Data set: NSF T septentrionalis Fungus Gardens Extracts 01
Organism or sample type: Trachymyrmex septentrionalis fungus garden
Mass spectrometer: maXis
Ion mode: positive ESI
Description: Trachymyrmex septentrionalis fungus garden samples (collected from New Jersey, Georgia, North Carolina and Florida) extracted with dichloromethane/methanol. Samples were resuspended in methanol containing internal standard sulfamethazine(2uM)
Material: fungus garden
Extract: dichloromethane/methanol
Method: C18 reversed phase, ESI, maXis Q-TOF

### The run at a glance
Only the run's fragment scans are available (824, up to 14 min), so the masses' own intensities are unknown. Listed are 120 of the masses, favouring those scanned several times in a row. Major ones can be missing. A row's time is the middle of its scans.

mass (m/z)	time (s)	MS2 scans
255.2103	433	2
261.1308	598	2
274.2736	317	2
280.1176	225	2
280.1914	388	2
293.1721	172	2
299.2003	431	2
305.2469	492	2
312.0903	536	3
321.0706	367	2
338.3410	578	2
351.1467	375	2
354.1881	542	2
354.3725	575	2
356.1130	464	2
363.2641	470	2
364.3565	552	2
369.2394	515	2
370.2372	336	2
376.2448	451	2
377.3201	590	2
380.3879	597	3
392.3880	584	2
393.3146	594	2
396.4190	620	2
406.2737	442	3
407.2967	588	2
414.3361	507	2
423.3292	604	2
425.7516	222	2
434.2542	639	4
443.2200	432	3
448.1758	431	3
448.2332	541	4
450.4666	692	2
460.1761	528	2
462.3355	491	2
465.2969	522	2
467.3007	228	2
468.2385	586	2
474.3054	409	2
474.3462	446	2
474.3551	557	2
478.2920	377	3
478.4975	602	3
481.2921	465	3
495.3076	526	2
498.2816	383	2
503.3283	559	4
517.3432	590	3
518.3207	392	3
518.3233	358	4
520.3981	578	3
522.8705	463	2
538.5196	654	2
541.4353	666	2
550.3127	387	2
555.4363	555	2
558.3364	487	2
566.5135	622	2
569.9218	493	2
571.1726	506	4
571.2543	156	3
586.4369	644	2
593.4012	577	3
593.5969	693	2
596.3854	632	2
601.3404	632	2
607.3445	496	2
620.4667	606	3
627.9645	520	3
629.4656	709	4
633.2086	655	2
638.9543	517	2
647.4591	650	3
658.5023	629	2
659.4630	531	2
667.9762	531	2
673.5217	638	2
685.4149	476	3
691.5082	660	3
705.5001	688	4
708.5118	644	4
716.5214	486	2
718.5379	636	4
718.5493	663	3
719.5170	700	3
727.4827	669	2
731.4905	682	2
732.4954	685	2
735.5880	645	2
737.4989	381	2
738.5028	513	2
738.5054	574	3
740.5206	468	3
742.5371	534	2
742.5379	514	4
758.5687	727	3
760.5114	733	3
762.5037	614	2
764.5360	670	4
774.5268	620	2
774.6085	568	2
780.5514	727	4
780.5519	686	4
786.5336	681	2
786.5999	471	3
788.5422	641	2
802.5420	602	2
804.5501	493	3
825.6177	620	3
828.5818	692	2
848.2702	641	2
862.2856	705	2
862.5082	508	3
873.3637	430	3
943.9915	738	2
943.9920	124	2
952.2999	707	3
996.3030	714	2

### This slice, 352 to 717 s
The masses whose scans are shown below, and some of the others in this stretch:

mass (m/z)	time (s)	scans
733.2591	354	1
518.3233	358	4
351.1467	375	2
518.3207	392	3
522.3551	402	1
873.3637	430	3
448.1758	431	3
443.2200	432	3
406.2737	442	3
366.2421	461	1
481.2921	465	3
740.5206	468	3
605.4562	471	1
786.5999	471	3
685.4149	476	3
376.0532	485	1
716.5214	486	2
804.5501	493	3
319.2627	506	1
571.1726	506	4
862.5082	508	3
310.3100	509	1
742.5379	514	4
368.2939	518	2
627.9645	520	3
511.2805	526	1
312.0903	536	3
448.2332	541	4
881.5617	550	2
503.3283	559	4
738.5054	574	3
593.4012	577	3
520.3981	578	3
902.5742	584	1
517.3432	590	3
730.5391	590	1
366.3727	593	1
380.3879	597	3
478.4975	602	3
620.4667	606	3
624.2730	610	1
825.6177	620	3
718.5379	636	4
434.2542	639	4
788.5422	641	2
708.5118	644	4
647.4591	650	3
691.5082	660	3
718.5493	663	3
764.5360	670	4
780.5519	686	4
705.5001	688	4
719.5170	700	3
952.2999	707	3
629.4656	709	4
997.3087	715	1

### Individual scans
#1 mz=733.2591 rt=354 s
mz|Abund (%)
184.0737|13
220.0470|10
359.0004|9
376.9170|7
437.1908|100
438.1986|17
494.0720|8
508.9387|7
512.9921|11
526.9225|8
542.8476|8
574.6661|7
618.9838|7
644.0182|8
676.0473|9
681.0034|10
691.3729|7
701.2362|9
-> Candidate ion formulas, none certain: C38H41N2O13+, score 0.09.

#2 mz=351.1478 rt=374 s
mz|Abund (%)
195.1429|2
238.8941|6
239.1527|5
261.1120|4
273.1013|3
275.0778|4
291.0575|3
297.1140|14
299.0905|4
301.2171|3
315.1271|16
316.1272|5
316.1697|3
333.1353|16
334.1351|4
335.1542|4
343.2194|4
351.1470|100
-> Mass differences fit 2 H2O to 315.1271, C6H6 to 273.1013.

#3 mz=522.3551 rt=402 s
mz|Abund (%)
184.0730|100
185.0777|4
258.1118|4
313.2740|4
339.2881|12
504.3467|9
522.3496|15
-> Composition C26H53NO7P+; not identified further. Likely class: Glycerophospholipids.
Fragment ions: m/z 184.0730 C5H15NO4P+ | m/z 313.2740 C19H37O3+ | m/z 339.2881 C21H39O3+ | m/z 504.3467 C26H51NO6P+ (H2O lost) | m/z 522.3496 C26H53NO7P+ (precursor)

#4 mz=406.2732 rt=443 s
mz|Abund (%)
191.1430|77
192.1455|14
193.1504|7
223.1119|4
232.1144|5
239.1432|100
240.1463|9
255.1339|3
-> C27H36NO2+; most likely C27H32O2 as [M+NH4]+. No structure assigned. Likely class: Benzene and substituted derivatives.
Fragment ions: m/z 191.1430 C13H19O+ | m/z 223.1119 C16H15O+ | m/z 239.1432 C17H19O+

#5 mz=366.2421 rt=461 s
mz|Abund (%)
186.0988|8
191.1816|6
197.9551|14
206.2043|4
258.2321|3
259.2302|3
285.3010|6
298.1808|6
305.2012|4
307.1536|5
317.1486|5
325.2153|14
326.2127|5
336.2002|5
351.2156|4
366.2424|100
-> Tentative composition C24H32NO2+.

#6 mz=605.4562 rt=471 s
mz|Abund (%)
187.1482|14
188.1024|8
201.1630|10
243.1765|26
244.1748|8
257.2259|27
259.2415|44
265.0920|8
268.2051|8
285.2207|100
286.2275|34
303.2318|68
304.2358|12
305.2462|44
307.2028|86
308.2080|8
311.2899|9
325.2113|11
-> Composition C40H61O4+; not identified further.
Fragment ions: m/z 187.1482 C14H19+ | m/z 201.1630 C15H21+ | m/z 257.2259 C19H29+ | m/z 259.2415 C19H31+ | m/z 285.2207 C20H29O+ | m/z 286.2275 C20H30O+• | m/z 303.2318 C20H31O2+ | m/z 305.2462 C20H33O2+

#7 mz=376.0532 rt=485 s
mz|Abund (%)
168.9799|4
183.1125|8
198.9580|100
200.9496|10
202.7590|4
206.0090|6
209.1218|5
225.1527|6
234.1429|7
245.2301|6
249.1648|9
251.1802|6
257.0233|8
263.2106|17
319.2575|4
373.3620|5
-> Reads as inorganic or metal-containing ion. This scan alone may not settle the call.

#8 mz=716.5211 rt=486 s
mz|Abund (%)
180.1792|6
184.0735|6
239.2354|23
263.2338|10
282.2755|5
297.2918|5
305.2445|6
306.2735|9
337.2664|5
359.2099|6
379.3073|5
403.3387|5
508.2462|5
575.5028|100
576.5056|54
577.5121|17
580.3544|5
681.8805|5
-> Composition C39H75NO8P+; not identified further. Likely class: Glycerophospholipids.
Fragment ions: m/z 184.0735 C5H15NO4P+ | m/z 575.5028 C37H67O4+

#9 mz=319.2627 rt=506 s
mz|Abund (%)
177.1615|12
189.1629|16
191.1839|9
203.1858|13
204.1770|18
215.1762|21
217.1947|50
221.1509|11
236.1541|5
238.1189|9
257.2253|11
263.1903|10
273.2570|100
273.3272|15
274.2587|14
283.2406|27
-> Composition C21H35O2+; not identified further.
Fragment ions: m/z 189.1629 C14H21+ | m/z 217.1947 C16H25+ | m/z 257.2253 C19H29+ (C2H6O2 lost) | m/z 273.2570 C20H33+ (CH2O2 lost) | m/z 283.2406 C21H31+ (2 H2O lost)
Structure candidates for C21H34O2 [M+H]+, most likely first: CC(C)C1CC23CCC4C(C)(C(=O)O)CCCC4(C)C2CC1C3 0.14 | none of these 0.86

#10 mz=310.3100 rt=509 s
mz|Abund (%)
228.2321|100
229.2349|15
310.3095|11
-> C20H40NO+; most likely C20H39NO as [M+H]+. No structure assigned.
Fragment ions: m/z 228.2321 C14H30NO+ (C6H10 lost) | m/z 310.3095 C20H40NO+ (precursor)
Structure candidates for C20H39NO [M+H]+, most likely first: N-cyclohexyltetradecanamide, CCCCCCCCCCCCCC(=O)NC1CCCCC1 0.46 | none of these 0.54

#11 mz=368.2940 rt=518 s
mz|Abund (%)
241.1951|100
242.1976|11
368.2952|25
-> Composition C25H38NO+; not identified further.
Fragment ions: m/z 241.1951 C18H25+ | m/z 368.2952 C25H38NO+ (precursor)

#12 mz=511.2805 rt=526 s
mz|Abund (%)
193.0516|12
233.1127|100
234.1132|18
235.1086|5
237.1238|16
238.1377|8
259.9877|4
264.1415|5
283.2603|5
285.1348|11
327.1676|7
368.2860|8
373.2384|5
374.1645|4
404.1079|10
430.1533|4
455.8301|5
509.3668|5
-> Tentative composition C29H39N2O6+.
Fragment ions: m/z 193.0516 C13H7NO+• | m/z 233.1127 C9H17N2O5+ | m/z 235.1086 C12H15N2O3+ | m/z 237.1238 C12H17N2O3+ | m/z 285.1348 C17H19NO3+• | m/z 373.2384 C23H33O4+

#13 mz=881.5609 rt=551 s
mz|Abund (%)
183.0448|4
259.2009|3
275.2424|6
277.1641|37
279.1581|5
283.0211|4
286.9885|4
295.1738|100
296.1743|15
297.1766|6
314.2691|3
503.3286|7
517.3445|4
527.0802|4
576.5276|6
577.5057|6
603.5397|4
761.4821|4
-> Tentative composition C46H82NaO14+. This ion alone may not settle the call.
Fragment ions: m/z 183.0448 C12H7O2+ | m/z 277.1641 C13H25O6+ | m/z 279.1581 C16H23O4+ | m/z 295.1738 C13H27O7+ | m/z 577.5057 C33H69O7+

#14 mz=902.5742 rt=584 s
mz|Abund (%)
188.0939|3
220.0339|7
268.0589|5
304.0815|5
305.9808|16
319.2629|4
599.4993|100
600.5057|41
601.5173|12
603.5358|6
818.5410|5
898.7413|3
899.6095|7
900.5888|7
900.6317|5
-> Composition C47H85NO13P+; not identified further. This scan alone may not settle the call.

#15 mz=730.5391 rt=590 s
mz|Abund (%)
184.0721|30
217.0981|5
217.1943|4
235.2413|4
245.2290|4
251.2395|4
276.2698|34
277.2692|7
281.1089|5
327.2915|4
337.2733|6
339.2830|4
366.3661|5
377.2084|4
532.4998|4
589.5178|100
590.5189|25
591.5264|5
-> Composition C40H77NO8P+; not identified further. Likely class: Glycerophospholipids.
Fragment ions: m/z 217.0981 C10H18O3P+ | m/z 235.2413 C17H31+ | m/z 337.2733 C21H37O3+ | m/z 589.5178 C38H69O4+

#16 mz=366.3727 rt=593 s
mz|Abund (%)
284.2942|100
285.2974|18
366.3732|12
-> C24H48NO+; most likely C24H47NO as [M+H]+. No structure assigned.
Fragment ions: m/z 284.2942 C18H38NO+ (C6H10 lost) | m/z 366.3732 C24H48NO+ (precursor)
Structure candidates for C24H47NO [M+H]+, most likely first: N-cyclohexyloctadecanamide, CCCCCCCCCCCCCCCCCC(=O)NC1CCCCC1 0.29 | none of these 0.71

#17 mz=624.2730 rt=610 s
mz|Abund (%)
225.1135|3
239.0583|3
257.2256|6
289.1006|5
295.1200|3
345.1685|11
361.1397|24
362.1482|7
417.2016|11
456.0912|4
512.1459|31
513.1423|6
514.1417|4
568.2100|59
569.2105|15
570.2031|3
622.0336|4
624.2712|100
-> Mass differences fit C4H8 to 568.2100. Candidate ion formulas, none certain: C33H42N3O7S+, score 0.08.

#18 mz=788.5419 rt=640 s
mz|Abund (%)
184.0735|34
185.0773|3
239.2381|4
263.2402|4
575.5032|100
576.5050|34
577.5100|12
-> [M+H]+ of PS 36:2, C42H78NO10P.
Fragment ions: m/z 184.0735 C5H15NO4P+ | m/z 575.5032 C37H67O4+

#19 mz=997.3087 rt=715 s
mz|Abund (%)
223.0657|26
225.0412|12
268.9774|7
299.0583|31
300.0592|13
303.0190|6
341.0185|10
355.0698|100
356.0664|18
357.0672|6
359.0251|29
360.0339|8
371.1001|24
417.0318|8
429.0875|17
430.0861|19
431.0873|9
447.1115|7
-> Reads as siloxane background ion.

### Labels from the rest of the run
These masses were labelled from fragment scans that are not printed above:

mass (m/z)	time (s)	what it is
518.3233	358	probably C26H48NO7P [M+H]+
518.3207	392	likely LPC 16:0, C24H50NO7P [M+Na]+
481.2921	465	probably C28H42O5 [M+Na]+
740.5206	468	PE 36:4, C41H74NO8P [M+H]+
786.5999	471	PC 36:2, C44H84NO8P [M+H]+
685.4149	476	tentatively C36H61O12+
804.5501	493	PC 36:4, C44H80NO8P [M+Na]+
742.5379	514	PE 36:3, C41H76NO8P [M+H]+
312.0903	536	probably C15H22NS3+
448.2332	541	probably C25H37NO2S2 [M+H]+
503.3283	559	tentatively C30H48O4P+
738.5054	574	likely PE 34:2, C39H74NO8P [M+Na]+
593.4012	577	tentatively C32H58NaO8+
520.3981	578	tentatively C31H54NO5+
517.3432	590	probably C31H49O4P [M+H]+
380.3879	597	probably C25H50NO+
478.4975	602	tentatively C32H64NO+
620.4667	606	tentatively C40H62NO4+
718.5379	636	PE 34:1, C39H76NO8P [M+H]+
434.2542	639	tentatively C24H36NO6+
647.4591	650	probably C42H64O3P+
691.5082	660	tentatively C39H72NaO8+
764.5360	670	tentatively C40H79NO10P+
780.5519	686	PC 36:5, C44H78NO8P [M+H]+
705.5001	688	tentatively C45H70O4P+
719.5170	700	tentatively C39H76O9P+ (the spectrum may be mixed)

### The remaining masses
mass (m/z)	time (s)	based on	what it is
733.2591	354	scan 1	unlabelled
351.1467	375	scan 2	unlabelled
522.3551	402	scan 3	C26H53NO7P+
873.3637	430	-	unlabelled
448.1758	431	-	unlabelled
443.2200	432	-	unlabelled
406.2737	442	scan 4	probably C27H32O2 [M+NH4]+
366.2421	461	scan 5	tentatively C24H32NO2+
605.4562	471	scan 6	C40H61O4+
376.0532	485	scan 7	probably an inorganic or metal-containing ion
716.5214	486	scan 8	C39H75NO8P+
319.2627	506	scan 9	C21H35O2+
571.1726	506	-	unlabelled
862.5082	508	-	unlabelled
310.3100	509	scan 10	probably C20H39NO [M+H]+
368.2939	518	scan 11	C25H38NO+
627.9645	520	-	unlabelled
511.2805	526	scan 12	tentatively C29H39N2O6+
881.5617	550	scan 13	tentatively C46H82NaO14+
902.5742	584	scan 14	probably C47H85NO13P+
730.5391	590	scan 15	C40H77NO8P+
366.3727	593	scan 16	probably C24H47NO [M+H]+
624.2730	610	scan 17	unlabelled
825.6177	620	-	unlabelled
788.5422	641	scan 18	PS 36:2, C42H78NO10P [M+H]+
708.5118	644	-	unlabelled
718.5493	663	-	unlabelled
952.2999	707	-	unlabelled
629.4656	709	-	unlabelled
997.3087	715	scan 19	probably a siloxane background ion